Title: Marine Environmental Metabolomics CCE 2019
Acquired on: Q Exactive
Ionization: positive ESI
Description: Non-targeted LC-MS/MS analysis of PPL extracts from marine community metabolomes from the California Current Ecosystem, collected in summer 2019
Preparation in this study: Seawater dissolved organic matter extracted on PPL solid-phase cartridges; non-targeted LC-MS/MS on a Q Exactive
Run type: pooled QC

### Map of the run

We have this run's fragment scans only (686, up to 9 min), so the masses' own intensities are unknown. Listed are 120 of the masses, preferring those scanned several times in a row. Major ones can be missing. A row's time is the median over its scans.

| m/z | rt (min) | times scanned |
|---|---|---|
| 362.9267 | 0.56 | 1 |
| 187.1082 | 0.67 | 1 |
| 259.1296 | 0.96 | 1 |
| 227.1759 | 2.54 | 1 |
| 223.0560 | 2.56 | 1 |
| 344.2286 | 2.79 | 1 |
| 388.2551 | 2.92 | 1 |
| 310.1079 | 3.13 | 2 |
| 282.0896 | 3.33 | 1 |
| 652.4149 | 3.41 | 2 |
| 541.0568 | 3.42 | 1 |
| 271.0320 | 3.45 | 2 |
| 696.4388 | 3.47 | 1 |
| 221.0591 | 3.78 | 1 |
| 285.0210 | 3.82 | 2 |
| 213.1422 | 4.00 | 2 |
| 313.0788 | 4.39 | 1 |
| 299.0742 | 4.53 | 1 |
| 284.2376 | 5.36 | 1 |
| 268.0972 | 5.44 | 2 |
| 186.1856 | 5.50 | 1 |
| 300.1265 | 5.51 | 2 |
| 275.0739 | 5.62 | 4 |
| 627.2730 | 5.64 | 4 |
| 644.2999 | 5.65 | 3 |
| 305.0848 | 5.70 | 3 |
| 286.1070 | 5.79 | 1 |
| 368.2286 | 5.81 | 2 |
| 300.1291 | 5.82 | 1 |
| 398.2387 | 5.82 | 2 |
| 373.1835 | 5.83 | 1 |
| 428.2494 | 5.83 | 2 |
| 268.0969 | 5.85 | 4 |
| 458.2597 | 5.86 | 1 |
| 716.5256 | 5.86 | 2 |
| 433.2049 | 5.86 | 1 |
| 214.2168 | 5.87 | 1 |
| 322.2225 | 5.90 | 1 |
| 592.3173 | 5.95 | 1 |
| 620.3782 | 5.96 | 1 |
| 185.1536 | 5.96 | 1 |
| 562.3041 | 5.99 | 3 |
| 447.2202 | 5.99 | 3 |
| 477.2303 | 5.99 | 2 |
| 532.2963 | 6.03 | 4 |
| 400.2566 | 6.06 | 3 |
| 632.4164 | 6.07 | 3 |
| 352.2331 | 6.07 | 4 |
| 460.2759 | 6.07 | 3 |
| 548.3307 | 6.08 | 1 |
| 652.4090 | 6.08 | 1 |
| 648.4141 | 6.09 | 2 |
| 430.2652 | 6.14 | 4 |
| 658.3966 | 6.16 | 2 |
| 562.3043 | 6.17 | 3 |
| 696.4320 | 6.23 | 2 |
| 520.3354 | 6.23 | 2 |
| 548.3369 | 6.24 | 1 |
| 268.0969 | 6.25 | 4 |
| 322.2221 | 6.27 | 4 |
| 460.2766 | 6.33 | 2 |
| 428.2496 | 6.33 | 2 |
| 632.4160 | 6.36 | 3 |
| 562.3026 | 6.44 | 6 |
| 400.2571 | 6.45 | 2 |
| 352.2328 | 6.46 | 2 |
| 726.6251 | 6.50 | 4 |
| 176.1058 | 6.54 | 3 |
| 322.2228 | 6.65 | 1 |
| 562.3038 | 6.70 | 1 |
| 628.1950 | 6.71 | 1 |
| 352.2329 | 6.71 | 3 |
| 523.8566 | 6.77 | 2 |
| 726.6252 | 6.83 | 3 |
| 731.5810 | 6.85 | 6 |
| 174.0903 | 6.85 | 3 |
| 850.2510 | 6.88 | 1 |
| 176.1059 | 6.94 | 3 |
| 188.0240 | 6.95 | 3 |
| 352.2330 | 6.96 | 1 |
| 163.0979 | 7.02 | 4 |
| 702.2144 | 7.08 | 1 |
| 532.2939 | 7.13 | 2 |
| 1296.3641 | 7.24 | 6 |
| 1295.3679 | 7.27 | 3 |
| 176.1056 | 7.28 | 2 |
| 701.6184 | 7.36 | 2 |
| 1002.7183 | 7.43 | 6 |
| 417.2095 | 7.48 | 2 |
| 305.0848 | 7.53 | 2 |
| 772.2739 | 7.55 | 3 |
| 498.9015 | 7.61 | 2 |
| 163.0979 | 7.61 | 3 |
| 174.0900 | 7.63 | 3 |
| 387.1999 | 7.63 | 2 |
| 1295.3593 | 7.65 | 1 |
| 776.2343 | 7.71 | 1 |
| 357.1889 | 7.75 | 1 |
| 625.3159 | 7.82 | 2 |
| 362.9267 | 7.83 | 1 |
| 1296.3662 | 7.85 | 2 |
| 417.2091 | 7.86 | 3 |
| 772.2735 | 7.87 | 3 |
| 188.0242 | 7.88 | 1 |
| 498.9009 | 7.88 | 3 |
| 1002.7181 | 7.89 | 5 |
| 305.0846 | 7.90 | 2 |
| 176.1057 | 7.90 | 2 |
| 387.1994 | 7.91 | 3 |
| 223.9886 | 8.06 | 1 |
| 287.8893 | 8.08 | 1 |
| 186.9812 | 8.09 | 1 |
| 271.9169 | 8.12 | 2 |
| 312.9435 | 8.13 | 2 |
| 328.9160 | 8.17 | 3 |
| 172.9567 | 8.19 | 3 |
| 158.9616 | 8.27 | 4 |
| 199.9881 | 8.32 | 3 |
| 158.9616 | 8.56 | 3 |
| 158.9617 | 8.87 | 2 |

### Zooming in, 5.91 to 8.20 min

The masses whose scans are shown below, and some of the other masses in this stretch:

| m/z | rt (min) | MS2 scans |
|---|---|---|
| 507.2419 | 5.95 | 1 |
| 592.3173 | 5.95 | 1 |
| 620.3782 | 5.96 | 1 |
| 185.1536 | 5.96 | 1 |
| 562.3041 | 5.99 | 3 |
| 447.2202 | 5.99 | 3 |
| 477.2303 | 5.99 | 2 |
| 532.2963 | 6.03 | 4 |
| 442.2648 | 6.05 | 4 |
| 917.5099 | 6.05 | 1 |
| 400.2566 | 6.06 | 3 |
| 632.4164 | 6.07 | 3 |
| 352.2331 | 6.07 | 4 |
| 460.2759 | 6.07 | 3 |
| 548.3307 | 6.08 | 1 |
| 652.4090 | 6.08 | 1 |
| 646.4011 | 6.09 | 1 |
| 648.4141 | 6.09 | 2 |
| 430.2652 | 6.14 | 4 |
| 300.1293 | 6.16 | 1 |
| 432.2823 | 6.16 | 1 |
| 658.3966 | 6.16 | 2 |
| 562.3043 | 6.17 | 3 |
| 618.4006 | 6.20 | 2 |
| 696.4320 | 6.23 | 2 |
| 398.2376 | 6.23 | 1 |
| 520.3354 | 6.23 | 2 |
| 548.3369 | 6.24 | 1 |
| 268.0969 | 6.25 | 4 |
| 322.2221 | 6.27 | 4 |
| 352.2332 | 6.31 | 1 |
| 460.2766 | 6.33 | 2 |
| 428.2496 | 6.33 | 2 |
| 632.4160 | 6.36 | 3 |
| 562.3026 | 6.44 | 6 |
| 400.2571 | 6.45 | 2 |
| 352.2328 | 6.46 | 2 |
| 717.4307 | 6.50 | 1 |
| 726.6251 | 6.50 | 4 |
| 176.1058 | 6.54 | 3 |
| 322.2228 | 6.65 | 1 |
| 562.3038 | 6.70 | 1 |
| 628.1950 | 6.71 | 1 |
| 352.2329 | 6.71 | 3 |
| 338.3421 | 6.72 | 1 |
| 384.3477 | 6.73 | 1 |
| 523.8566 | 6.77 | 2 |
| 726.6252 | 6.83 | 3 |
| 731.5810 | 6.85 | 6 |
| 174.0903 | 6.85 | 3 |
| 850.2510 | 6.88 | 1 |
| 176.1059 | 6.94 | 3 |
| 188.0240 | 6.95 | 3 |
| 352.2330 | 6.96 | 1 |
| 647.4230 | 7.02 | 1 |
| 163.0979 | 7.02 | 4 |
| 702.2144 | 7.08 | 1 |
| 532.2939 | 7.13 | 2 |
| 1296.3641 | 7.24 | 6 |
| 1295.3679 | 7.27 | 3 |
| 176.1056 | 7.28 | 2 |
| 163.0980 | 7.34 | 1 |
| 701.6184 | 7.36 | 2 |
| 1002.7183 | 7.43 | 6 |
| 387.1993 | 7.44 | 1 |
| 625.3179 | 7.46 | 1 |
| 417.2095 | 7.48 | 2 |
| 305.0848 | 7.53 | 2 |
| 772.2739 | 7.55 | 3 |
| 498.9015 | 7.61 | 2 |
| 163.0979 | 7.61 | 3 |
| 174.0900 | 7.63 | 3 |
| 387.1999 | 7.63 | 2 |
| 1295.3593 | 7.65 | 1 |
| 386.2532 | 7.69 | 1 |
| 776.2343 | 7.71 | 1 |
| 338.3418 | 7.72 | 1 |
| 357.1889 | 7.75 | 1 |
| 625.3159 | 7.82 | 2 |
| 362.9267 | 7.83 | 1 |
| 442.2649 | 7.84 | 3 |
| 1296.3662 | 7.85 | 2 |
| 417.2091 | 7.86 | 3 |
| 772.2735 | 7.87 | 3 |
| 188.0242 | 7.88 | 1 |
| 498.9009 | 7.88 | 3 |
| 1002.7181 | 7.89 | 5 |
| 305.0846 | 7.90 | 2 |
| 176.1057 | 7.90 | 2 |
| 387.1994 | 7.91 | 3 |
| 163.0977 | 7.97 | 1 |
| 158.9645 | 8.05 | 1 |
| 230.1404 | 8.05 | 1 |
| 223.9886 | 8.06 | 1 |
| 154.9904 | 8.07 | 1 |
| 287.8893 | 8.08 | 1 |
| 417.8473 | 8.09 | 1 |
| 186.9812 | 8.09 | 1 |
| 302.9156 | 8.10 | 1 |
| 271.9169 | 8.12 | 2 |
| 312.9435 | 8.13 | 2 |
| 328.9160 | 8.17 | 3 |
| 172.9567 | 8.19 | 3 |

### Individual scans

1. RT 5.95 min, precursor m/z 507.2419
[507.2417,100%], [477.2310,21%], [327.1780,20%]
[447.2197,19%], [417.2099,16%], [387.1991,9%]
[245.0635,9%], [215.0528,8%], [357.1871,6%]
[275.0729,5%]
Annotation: Ion C21H40NaO12+, likely [M+Na]+ of C21H40O12; structure open. This ion alone may not settle the call. Estimated probability 0.83.
Annotated peaks:
- 215.0528 C7H12NaO6+
- 245.0635 C8H14NaO7+
- 327.1780 C15H28NaO6+
- 387.1991 C17H32NaO8+
- 417.2099 C18H34NaO9+ (C3H6O3 lost)
- 447.2197 C19H36NaO10+ (C2H4O2 lost)
- 477.2310 C20H38NaO11+ (CH2O lost)
- 507.2417 precursor

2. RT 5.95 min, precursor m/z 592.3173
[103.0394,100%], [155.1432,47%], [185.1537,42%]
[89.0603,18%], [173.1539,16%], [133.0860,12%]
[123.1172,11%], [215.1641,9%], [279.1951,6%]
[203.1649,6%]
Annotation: Best ion formula, uncertain: C24H50NO15+. Estimated probability 0.66.
Annotated peaks:
- 89.0603 C4H9O2+
- 103.0394 C4H7O3+
- 123.1172 C9H15+
- 133.0860 C6H13O3+
- 155.1432 C10H19O+
- 173.1539 C10H21O2+
- 185.1537 C11H21O2+
- 203.1649 C11H23O3+
- 215.1641 C12H23O3+

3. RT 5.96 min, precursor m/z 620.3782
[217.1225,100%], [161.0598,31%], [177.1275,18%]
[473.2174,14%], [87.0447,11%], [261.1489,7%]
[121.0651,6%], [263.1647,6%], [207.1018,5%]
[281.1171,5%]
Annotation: Ion C34H54NO9+, likely [M+NH4]+ of C34H50O9; structure open. Estimated probability 0.78.
Annotated peaks:
- 87.0447 C4H7O2+
- 121.0651 C8H9O+
- 161.0598 C10H9O2+
- 177.1275 C12H17O+
- 207.1018 C12H15O3+
- 217.1225 C14H17O2+
- 261.1489 C16H21O3+
- 263.1647 C16H23O3+
- 281.1171 C18H17O3+

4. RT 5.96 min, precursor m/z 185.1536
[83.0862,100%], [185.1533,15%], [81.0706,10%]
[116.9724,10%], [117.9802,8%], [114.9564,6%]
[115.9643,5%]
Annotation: Ion C11H21O2+, likely [M+H]+ of C11H20O2; structure open. Estimated probability 0.70.
Annotated peaks:
- 81.0706 C6H9+
- 83.0862 C6H11+
- 185.1533 precursor

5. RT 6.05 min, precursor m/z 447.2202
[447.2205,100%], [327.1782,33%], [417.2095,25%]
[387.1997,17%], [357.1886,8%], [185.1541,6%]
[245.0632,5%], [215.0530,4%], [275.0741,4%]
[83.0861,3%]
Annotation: Ion C19H36NaO10+, likely [M+Na]+ of C19H36O10; structure open. This ion alone may not settle the call. Estimated probability 0.77.
Annotated peaks:
- 83.0861 C6H11+
- 185.1541 C11H21O2+
- 215.0530 C7H12NaO6+
- 245.0632 C8H14NaO7+
- 275.0741 C9H16NaO8+
- 327.1782 C15H28NaO6+
- 357.1886 C16H30NaO7+ (C3H6O3 lost)
- 387.1997 C17H32NaO8+ (C2H4O2 lost)
- 417.2095 C18H34NaO9+ (CH2O lost)
- 447.2205 precursor

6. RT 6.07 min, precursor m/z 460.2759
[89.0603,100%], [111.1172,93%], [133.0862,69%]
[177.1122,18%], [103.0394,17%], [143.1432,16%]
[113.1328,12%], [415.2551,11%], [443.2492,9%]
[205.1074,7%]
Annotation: Ion C19H42NO11+, likely [M+NH4]+ of C19H38O11; structure open. Estimated probability 0.74.
Annotated peaks:
- 89.0603 C4H9O2+
- 103.0394 C4H7O3+
- 111.1172 C8H15+
- 113.1328 C8H17+
- 133.0862 C6H13O3+
- 143.1432 C9H19O+
- 177.1122 C8H17O4+
- 205.1074 C9H17O5+
- 415.2551 C18H39O10+ (CH3NO lost)
- 443.2492 C19H39O11+ (NH3 lost)
Ranked candidates for C19H38O11 [M+NH4]+:
- O=COCCOCCOCCOCCOCCOCCOCCOCCOCCO (in silico): 17%
- O=C(O)CCOCCOCCOCCOCCOCCOCCOCCOCCO: 3%
- not listed: 80%

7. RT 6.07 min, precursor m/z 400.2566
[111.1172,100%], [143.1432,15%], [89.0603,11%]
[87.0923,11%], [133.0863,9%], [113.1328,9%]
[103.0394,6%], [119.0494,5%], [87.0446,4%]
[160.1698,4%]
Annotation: By mass alone: 113.1328 C8H17+, 111.1172 C8H15+, 103.0394 C4H7O3+, 89.0603 C4H9O2+, 87.0923 C4H11N2+. Candidate ion formulas, none certain: C18H34N5O5+ 0.13. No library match.

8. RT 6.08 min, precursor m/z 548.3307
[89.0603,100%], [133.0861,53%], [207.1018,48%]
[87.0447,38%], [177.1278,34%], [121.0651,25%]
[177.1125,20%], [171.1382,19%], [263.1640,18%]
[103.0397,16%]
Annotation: Best ion formula, uncertain: C23H50NO13+. A better scan would help confirm this. Estimated probability 0.52.
Annotated peaks:
- 87.0447 C4H7O2+
- 89.0603 C4H9O2+
- 103.0397 C4H7O3+
- 121.0651 C8H9O+
- 133.0861 C6H13O3+
- 171.1382 C10H19O2+
- 177.1125 C8H17O4+
- 177.1278 C12H17O+
- 207.1018 C12H15O3+
- 263.1640 C16H23O3+
Ranked candidates for C23H46O13 [M+NH4]+:
- O=C(O)CCOCCOCCOCCOCCOCCOCCOCCOCCOCCOCCO: 9%
- COC(=O)COCCOCCOCCOCCOCCOCCOCCOCCOCCOCCO: 5%
- O=COCCOCCOCCOCCOCCOCCOCCOCCOCCOCCOCCO (in silico): 5%
- not listed: 81%

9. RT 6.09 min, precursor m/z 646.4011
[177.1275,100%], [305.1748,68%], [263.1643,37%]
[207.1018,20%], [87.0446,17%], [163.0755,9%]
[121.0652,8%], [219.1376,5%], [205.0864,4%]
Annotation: Ion C36H56NO9+, likely [M+NH4]+ of C36H52O9; structure open. Estimated probability 0.86.
Annotated peaks:
- 87.0446 C4H7O2+
- 121.0652 C8H9O+
- 163.0755 C10H11O2+
- 177.1275 C12H17O+
- 205.0864 C12H13O3+
- 207.1018 C12H15O3+
- 263.1643 C16H23O3+
- 305.1748 C18H25O4+
Ranked candidates for C36H52O9 [M+NH4]+:
- CC(=O)Oc1c(C)cc(CCC(=O)OCCOCCOCCOC(=O)CCc2cc(C)c(O)c(C(C)(C)C)c2)cc1C(C)(C)C (in silico): 20%
- not listed: 80%

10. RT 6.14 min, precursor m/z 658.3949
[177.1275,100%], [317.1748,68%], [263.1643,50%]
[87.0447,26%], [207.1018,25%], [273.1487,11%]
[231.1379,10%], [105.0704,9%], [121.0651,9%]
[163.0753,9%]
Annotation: Best ion formula, uncertain: C37H56NO9+. Estimated probability 0.66.
Annotated peaks:
- 87.0447 C4H7O2+
- 105.0704 C8H9+
- 121.0651 C8H9O+
- 163.0753 C10H11O2+
- 177.1275 C12H17O+
- 207.1018 C12H15O3+
- 231.1379 C15H19O2+
- 263.1643 C16H23O3+
- 273.1487 C17H21O3+
- 317.1748 C19H25O4+

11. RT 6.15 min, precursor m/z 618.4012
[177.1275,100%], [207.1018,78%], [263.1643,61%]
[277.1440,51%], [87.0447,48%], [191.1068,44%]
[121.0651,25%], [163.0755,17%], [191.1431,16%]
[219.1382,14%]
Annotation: Tentatively Cc1cc(CCC(=O)OCCOCCCOCCOC(=O)CCc2cc(C)c(O)c(C(C)(C)C)c2)cc(C(C)(C)C)c1O or a related isomer (C35H52O8, [M+NH4]+). Estimated probability 0.52.
Annotated peaks:
- 87.0447 C4H7O2+
- 121.0651 C8H9O+
- 163.0755 C10H11O2+
- 177.1275 C12H17O+
- 191.1068 C12H15O2+
- 191.1431 C13H19O+
- 207.1018 C12H15O3+
- 219.1382 C14H19O2+
- 263.1643 C16H23O3+
- 277.1440 C16H21O4+
Ranked candidates for C35H52O8 [M+NH4]+:
- Cc1cc(CCC(=O)OCCOCCCOCCOC(=O)CCc2cc(C)c(O)c(C(C)(C)C)c2)cc(C(C)(C)C)c1O: 23%
- CCC(C)(C)c1cc(CCC(=O)OCCOCCOCCOC(=O)CCc2cc(C)c(O)c(C(C)(C)C)c2)cc(C)c1O (in silico): 7%
- Cc1cc(CCC(=O)OCCOCC(C)OCCOC(=O)CCc2cc(C)c(O)c(C(C)(C)C)c2)cc(C(C)(C)C)c1O: 4%
- not listed: 66%

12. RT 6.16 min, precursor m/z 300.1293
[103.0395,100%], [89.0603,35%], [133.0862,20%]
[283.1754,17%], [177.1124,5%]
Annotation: Candidate ion formulas, none certain: C10H22NO9+ 0.85. Assuming C10H22NO9+: assigned ions: 177.1124 C8H17O4+, 133.0862 C6H13O3+, 103.0395 C4H7O3+, 89.0603 C4H9O2+. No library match.

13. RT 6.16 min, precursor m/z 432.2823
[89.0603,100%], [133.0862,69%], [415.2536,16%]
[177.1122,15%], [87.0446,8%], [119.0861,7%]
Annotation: Tentatively Nonaethylene glycol, OCCOCCOCCOCCOCCOCCOCCOCCOCCO (C18H38O10, [M+NH4]+). Estimated probability 0.50.
Annotated peaks:
- 87.0446 C4H7O2+
- 89.0603 C4H9O2+
- 119.0861 C9H11+
- 133.0862 C6H13O3+
- 177.1122 C8H17O4+
- 415.2536 C18H39O10+ (NH3 lost)
Ranked candidates for C18H38O10 [M+NH4]+:
- Nonaethylene glycol, OCCOCCOCCOCCOCCOCCOCCOCCOCCO: 50%
- not listed: 50%

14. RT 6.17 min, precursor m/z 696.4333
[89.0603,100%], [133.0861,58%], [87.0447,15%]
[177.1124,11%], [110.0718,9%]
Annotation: Tentatively HO-PEG15-OH, OCCOCCOCCOCCOCCOCCOCCOCCOCCOCCOCCOCCOCCOCCOCCO (C30H62O16, [M+NH4]+). Estimated probability 0.51.
Annotated peaks:
- 87.0447 C4H7O2+
- 89.0603 C4H9O2+
- 133.0861 C6H13O3+
- 177.1124 C8H17O4+
Ranked candidates for C30H62O16 [M+NH4]+:
- HO-PEG15-OH, OCCOCCOCCOCCOCCOCCOCCOCCOCCOCCOCCOCCOCCOCCOCCO: 51%
- not listed: 49%

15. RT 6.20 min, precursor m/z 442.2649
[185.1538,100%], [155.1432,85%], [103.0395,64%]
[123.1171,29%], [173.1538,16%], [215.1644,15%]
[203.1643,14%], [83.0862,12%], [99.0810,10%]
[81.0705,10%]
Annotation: Ion C19H40NO10+, likely [M+NH4]+ of C19H36O10; structure open. Estimated probability 0.86.
Annotated peaks:
- 81.0705 C6H9+
- 83.0862 C6H11+
- 99.0810 C6H11O+
- 103.0395 C4H7O3+
- 123.1171 C9H15+
- 155.1432 C10H19O+
- 173.1538 C10H21O2+
- 185.1538 C11H21O2+
- 203.1643 C11H23O3+
- 215.1644 C12H23O3+

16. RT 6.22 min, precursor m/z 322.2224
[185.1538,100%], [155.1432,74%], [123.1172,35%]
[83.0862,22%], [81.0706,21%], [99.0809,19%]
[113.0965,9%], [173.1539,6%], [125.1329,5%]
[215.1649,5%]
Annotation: Ion C15H32NO6+, likely [M+NH4]+ of C15H28O6; structure open. Estimated probability 0.98.
Annotated peaks:
- 81.0706 C6H9+
- 83.0862 C6H11+
- 99.0809 C6H11O+
- 113.0965 C7H13O+
- 123.1172 C9H15+
- 125.1329 C9H17+
- 155.1432 C10H19O+
- 173.1539 C10H21O2+
- 185.1538 C11H21O2+
- 215.1649 C12H23O3+
Ranked candidates for C15H28O6 [M+NH4]+:
- 9-(acetyloxymethoxy)nonoxymethyl acetate, CC(=O)OCOCCCCCCCCCOCOC(C)=O: 16%
- not listed: 84%

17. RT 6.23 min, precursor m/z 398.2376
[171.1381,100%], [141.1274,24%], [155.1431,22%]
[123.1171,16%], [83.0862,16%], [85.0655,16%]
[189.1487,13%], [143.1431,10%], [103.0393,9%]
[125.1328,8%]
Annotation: Best ion formula, uncertain: C17H36NO9+. Estimated probability 0.60.
Annotated peaks:
- 83.0862 C6H11+
- 85.0655 C5H9O+
- 103.0393 C4H7O3+
- 123.1171 C9H15+
- 125.1328 C9H17+
- 141.1274 C9H17O+
- 143.1431 C9H19O+
- 155.1431 C10H19O+
- 171.1381 C10H19O2+
- 189.1487 C10H21O3+

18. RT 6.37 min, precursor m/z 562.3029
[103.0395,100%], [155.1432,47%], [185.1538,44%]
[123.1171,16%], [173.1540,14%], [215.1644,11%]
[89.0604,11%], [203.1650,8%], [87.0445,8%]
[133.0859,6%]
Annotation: Candidate ion formulas, none certain: C30H44NO9+ 0.63. Assuming C30H44NO9+: fragment formulas: 215.1644 C12H23O3+, 203.1650 C11H23O3+, 185.1538 C11H21O2+, 173.1540 C10H21O2+, 155.1432 C10H19O+, 133.0859 C6H13O3+, 123.1171 C9H15+, 103.0395 C4H7O3+, 89.0604 C4H9O2+, 87.0445 C4H7O2+. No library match.

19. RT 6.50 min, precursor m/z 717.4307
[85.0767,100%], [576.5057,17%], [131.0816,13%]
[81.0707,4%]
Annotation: By mass alone: 131.0816 C5H11N2O2+, 85.0767 C4H9N2+. Formula: undetermined. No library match.

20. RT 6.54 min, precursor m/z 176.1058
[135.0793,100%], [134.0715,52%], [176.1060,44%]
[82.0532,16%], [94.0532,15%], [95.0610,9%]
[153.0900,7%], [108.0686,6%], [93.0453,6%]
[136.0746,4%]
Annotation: By mass alone: 134.0715 C7H8N3+. Formula: undetermined. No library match.

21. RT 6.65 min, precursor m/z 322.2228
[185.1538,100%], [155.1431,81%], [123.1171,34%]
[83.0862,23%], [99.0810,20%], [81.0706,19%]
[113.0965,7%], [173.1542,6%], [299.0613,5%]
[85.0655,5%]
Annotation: Ion C15H32NO6+, likely [M+NH4]+ of C15H28O6; structure open. Estimated probability 0.98.
Annotated peaks:
- 81.0706 C6H9+
- 83.0862 C6H11+
- 85.0655 C5H9O+
- 99.0810 C6H11O+
- 113.0965 C7H13O+
- 123.1171 C9H15+
- 155.1431 C10H19O+
- 173.1542 C10H21O2+
- 185.1538 C11H21O2+
Ranked candidates for C15H28O6 [M+NH4]+:
- 9-(acetyloxymethoxy)nonoxymethyl acetate, CC(=O)OCOCCCCCCCCCOCOC(C)=O: 16%
- not listed: 84%

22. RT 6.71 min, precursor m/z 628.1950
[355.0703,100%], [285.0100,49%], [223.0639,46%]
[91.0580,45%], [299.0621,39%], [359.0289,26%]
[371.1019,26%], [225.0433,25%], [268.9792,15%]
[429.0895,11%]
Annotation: Reads as siloxane background ion. Estimated probability 0.95.

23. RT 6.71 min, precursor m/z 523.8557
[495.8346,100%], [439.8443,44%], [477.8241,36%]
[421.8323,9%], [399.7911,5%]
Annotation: Reads as inorganic or metal-containing ion. Estimated probability 0.80.

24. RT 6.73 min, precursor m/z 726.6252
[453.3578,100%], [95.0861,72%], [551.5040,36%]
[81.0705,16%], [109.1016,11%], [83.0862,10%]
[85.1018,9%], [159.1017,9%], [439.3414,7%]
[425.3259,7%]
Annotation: Best ion formula, uncertain: C43H84NO7+.
Annotated peaks:
- 81.0705 C6H9+
- 83.0862 C6H11+
- 85.1018 C6H13+
- 95.0861 C7H11+
- 109.1016 C8H13+
- 159.1017 C8H15O3+
- 425.3259 C25H45O5+
- 439.3414 C26H47O5+
- 453.3578 C27H49O5+
- 551.5040 C35H67O4+

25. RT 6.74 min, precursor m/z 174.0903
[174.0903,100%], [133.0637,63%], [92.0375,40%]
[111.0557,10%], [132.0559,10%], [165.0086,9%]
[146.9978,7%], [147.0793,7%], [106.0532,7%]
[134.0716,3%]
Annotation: Neutral losses: HCN to 147.0793. By mass alone: 134.0716 C7H8N3+, 132.0559 C7H6N3+. Formula: undetermined. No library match.

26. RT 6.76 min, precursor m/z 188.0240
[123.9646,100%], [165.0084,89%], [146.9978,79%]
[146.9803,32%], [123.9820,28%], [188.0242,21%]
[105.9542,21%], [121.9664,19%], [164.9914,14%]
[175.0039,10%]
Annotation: Reads as iron adduct ion (FeC5H12N2O2+). Estimated probability 0.81.

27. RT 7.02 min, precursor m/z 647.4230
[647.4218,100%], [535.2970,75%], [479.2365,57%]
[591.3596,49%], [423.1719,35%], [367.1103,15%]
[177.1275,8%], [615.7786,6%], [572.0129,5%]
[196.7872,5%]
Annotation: C30H63O14+ fits the precursor's mass; [M+H]+ of C30H62O14. Structure not assigned.
Annotated peaks:
- 177.1275 C12H17O+
- 367.1103 C10H23O14+
- 423.1719 C14H31O14+
- 479.2365 C18H39O14+
- 535.2970 C22H47O14+
- 591.3596 C26H55O14+ (C4H8 lost)
- 647.4218 precursor

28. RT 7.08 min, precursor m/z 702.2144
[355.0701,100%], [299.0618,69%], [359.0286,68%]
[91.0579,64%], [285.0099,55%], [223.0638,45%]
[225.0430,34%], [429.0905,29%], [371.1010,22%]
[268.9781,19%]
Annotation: Reads as siloxane background ion. Estimated probability 0.95.

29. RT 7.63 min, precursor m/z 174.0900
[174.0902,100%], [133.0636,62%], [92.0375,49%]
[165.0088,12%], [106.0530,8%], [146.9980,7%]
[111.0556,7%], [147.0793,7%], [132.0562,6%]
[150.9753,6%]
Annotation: Neutral losses: HCN to 147.0793. By mass alone: 132.0562 C7H6N3+. Formula: undetermined. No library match.

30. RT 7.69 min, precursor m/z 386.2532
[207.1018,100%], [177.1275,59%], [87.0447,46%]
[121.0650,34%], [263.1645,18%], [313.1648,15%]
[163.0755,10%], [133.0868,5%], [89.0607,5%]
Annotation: [M+NH4]+ of C20H32O6, probably Cc1cc(CCC(=O)OCCOCCOCCO)cc(C(C)(C)C)c1O. Estimated probability 0.80. Class: Benzene and substituted derivatives.
Annotated peaks:
- 87.0447 C4H7O2+
- 89.0607 C4H9O2+ from *CCOCCO
- 121.0650 C8H9O+
- 133.0868 C6H13O3+ from *CCOCCOCCO
- 163.0755 C10H11O2+
- 177.1275 C12H17O+ from *Cc1cc(C)c(O)c(C(C)(C)C)c1
- 207.1018 C12H15O3+
- 313.1648 C16H25O6+ from *c1cc(CCC(=O)OCCOCCOCCO)cc(C)c1O
Ranked candidates for C20H32O6 [M+NH4]+:
- Cc1cc(CCC(=O)OCCOCCOCCO)cc(C(C)(C)C)c1O: 80%
- not listed: 20%

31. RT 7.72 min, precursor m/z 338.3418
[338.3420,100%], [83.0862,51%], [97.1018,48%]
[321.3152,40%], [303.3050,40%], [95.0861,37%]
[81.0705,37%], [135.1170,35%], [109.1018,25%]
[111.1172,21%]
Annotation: Ion C22H44NO+, likely [M+H]+ of C22H43NO; structure open. Estimated probability 0.95.
Annotated peaks:
- 81.0705 C6H9+
- 83.0862 C6H11+
- 95.0861 C7H11+
- 97.1018 C7H13+
- 109.1018 C8H13+
- 111.1172 C8H15+
- 135.1170 C10H15+
- 303.3050 C22H39+ (H2O + NH3 lost)
- 321.3152 C22H41O+ (NH3 lost)
- 338.3420 precursor

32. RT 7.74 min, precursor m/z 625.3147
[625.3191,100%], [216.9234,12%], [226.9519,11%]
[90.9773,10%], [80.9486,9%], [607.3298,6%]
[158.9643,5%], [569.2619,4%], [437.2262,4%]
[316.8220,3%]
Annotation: The ion is C34H50KO8+. This ion alone may not settle the call.

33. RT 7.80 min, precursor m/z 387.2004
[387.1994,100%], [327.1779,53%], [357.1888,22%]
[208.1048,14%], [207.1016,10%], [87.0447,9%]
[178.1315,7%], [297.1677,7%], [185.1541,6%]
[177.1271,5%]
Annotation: Best ion formula, uncertain: C17H32NaO8+. Estimated probability 0.70.
Annotated peaks:
- 87.0447 C4H7O2+
- 185.1541 C11H21O2+
- 207.1016 C12H15O3+
- 297.1677 C14H26NaO5+ (C3H6O3 lost)
- 327.1779 C15H28NaO6+ (C2H4O2 lost)
- 357.1888 C16H30NaO7+ (CH2O lost)
- 387.1994 precursor

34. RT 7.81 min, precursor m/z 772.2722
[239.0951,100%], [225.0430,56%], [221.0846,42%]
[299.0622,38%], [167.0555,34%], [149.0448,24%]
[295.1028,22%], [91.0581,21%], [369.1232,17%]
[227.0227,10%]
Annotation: Reads as siloxane background ion. Estimated probability 0.95.

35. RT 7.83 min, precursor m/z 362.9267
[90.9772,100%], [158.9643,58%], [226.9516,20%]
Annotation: Reads as salt cluster ion. Estimated probability 0.80.

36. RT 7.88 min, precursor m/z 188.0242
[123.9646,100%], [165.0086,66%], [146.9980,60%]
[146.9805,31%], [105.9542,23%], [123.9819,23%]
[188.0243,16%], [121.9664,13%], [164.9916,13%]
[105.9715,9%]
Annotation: Reads as iron adduct ion (FeC5H12N2O2+). Estimated probability 0.81.

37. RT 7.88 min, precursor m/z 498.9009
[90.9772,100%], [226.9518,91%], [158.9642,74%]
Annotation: Reads as salt cluster ion. Estimated probability 0.96.

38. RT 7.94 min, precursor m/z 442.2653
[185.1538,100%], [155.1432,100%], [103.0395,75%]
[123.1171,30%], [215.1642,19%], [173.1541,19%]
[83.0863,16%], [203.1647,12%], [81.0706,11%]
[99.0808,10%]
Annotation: Ion C19H40NO10+, likely [M+NH4]+ of C19H36O10; structure open. Estimated probability 0.86.
Annotated peaks:
- 81.0706 C6H9+
- 83.0863 C6H11+
- 99.0808 C6H11O+
- 103.0395 C4H7O3+
- 123.1171 C9H15+
- 155.1432 C10H19O+
- 173.1541 C10H21O2+
- 185.1538 C11H21O2+
- 203.1647 C11H23O3+
- 215.1642 C12H23O3+

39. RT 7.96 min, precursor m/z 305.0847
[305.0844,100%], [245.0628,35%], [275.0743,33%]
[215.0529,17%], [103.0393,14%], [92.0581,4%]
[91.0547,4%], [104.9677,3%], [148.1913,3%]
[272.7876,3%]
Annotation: Best ion formula, uncertain: C10H18NaO9+. Estimated probability 0.62.
Annotated peaks:
- 91.0547 C7H7+
- 103.0393 C4H7O3+
- 215.0529 C7H12NaO6+ (C3H6O3 lost)
- 275.0743 C9H16NaO8+ (CH2O lost)
- 305.0844 precursor

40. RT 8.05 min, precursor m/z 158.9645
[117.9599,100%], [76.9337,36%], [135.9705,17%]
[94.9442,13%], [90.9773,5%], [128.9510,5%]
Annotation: Reads as salt cluster ion. Estimated probability 0.80.

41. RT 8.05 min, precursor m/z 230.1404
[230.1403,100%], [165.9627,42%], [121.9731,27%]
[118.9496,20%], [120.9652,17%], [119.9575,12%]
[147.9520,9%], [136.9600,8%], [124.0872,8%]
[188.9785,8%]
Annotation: Best ion formula, uncertain: C12H16N5+. This spectrum alone may not be enough to confirm it. Some main peaks are unassigned, so the spectrum may be mixed.

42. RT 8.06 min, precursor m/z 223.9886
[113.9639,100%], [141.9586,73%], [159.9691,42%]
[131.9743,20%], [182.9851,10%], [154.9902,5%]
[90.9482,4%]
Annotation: Reads as inorganic or metal-containing ion. Estimated probability 0.80.

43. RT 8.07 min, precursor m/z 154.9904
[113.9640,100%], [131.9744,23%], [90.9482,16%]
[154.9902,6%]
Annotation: Reads as inorganic or metal-containing ion. Estimated probability 0.80.

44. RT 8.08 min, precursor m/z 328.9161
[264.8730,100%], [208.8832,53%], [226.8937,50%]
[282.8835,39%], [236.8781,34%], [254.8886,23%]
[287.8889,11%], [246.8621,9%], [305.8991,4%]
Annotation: Reads as inorganic or metal-containing ion. Estimated probability 0.80.

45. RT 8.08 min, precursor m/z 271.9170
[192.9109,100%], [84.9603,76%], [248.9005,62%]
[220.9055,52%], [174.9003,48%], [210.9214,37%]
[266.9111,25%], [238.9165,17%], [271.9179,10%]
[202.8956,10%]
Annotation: Reads as inorganic or metal-containing ion. Estimated probability 0.80.

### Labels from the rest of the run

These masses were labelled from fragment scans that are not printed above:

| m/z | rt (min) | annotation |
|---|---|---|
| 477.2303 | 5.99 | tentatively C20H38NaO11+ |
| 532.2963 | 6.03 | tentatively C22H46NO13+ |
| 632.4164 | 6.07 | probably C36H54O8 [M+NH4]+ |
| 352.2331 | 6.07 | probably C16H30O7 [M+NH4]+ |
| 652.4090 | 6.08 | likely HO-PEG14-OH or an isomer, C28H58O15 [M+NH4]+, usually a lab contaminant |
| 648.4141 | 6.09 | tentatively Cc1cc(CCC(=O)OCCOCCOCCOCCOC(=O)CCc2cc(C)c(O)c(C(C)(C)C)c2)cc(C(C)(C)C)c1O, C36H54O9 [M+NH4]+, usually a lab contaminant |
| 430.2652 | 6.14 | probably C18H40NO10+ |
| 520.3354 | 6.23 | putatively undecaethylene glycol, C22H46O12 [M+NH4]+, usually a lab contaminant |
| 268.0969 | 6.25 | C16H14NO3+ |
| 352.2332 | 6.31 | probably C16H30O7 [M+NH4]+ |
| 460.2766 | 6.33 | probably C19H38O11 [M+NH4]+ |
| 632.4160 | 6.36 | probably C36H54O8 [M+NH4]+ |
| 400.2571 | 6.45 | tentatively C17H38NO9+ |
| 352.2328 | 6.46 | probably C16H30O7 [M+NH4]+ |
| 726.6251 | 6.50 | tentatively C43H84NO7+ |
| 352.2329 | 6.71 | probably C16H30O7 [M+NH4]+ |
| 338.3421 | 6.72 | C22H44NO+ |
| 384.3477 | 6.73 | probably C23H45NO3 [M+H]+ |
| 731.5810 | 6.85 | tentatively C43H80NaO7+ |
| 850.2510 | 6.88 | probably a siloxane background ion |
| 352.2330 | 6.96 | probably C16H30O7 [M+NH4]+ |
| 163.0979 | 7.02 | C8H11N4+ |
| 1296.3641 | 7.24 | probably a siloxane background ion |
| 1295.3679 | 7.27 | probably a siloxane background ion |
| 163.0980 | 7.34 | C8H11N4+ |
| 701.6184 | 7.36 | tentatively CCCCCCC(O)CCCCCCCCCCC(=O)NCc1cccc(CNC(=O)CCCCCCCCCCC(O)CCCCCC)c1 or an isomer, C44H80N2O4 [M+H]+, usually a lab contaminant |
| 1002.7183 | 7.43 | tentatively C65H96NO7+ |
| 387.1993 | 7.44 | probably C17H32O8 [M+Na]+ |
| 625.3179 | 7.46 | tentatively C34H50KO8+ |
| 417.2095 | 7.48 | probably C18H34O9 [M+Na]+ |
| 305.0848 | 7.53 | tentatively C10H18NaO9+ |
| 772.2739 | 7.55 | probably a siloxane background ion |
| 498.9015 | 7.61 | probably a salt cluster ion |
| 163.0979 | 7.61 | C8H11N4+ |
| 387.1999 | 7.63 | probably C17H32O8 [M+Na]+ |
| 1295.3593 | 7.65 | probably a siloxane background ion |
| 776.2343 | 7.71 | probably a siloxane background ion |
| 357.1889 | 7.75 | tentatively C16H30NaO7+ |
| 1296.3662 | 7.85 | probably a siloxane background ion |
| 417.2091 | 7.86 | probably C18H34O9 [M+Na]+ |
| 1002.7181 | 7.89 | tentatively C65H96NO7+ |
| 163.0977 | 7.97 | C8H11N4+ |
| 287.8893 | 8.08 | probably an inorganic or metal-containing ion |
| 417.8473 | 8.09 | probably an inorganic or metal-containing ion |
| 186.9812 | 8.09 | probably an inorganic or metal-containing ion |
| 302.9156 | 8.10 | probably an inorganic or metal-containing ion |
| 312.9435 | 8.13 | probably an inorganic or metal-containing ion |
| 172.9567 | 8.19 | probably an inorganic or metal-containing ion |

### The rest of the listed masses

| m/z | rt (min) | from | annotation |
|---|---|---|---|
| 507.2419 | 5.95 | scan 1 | probably C21H40O12 [M+Na]+ |
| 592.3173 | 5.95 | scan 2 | tentatively C24H50NO15+ |
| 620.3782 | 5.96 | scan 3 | probably C34H50O9 [M+NH4]+ |
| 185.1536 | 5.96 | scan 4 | probably C11H20O2 [M+H]+ |
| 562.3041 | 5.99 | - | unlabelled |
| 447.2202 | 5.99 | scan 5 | probably C19H36O10 [M+Na]+ |
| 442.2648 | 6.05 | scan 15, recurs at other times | probably C19H36O10 [M+NH4]+ (perhaps background, or a peak's tail) |
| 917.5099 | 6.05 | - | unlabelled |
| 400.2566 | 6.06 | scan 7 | unlabelled |
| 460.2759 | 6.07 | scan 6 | probably C19H38O11 [M+NH4]+ |
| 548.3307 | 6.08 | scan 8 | tentatively C23H50NO13+ |
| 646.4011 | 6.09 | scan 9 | probably C36H52O9 [M+NH4]+ |
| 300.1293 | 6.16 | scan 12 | unlabelled |
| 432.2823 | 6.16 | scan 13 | tentatively Nonaethylene glycol, C18H38O10 [M+NH4]+, usually a lab contaminant |
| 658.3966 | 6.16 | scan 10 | tentatively C37H56NO9+ |
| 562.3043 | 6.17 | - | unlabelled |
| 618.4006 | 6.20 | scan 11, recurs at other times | tentatively Cc1cc(CCC(=O)OCCOCCCOCCOC(=O)CCc2cc(C)c(O)c(C(C)(C)C)c2)cc(C(C)(C)C)c1O or an isomer, C35H52O8 [M+NH4]+, usually a lab contaminant (perhaps background, or a peak's tail) |
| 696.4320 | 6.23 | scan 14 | tentatively HO-PEG15-OH, C30H62O16 [M+NH4]+, usually a lab contaminant |
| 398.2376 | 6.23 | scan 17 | tentatively C17H36NO9+ |
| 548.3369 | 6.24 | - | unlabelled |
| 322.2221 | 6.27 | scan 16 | probably C15H28O6 [M+NH4]+ |
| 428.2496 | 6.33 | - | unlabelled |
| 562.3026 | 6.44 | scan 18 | unlabelled |
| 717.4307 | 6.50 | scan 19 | unlabelled |
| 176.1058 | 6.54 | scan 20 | unlabelled |
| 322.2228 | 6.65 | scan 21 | probably C15H28O6 [M+NH4]+ |
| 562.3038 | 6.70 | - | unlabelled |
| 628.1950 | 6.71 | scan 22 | probably a siloxane background ion |
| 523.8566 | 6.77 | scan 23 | probably an inorganic or metal-containing ion |
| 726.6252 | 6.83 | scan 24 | tentatively C43H84NO7+ |
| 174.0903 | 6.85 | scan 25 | unlabelled |
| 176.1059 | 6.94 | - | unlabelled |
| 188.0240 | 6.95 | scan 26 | probably an iron adduct ion |
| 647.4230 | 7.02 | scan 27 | probably C30H62O14 [M+H]+ |
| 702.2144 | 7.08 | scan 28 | probably a siloxane background ion |
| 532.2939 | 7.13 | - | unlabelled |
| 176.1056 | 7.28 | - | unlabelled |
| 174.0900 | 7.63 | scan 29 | unlabelled |
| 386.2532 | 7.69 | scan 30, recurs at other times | likely Cc1cc(CCC(=O)OCCOCCOCCO)cc(C(C)(C)C)c1O, C20H32O6 [M+NH4]+, usually a lab contaminant (perhaps background, or a peak's tail) |
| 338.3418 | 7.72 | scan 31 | probably C22H43NO [M+H]+ |
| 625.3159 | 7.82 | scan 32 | probably C34H50KO8+ |
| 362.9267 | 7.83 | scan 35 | probably a salt cluster ion |
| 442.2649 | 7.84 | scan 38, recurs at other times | probably C19H36O10 [M+NH4]+ (perhaps background, or a peak's tail) |
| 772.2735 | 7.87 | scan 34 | probably a siloxane background ion |
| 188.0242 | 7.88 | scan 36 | probably an iron adduct ion |
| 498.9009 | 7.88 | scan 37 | probably a salt cluster ion |
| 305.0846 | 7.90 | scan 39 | tentatively C10H18NaO9+ |
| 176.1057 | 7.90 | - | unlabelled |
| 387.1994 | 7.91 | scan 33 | tentatively C17H32NaO8+ |
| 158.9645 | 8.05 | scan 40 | probably a salt cluster ion |
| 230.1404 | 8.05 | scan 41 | tentatively C12H16N5+ (the spectrum may be mixed) |
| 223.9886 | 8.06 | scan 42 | probably an inorganic or metal-containing ion |
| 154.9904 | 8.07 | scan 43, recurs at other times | probably an inorganic or metal-containing ion (perhaps background, or a peak's tail) |
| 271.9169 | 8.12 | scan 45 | probably an inorganic or metal-containing ion |
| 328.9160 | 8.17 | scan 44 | probably an inorganic or metal-containing ion |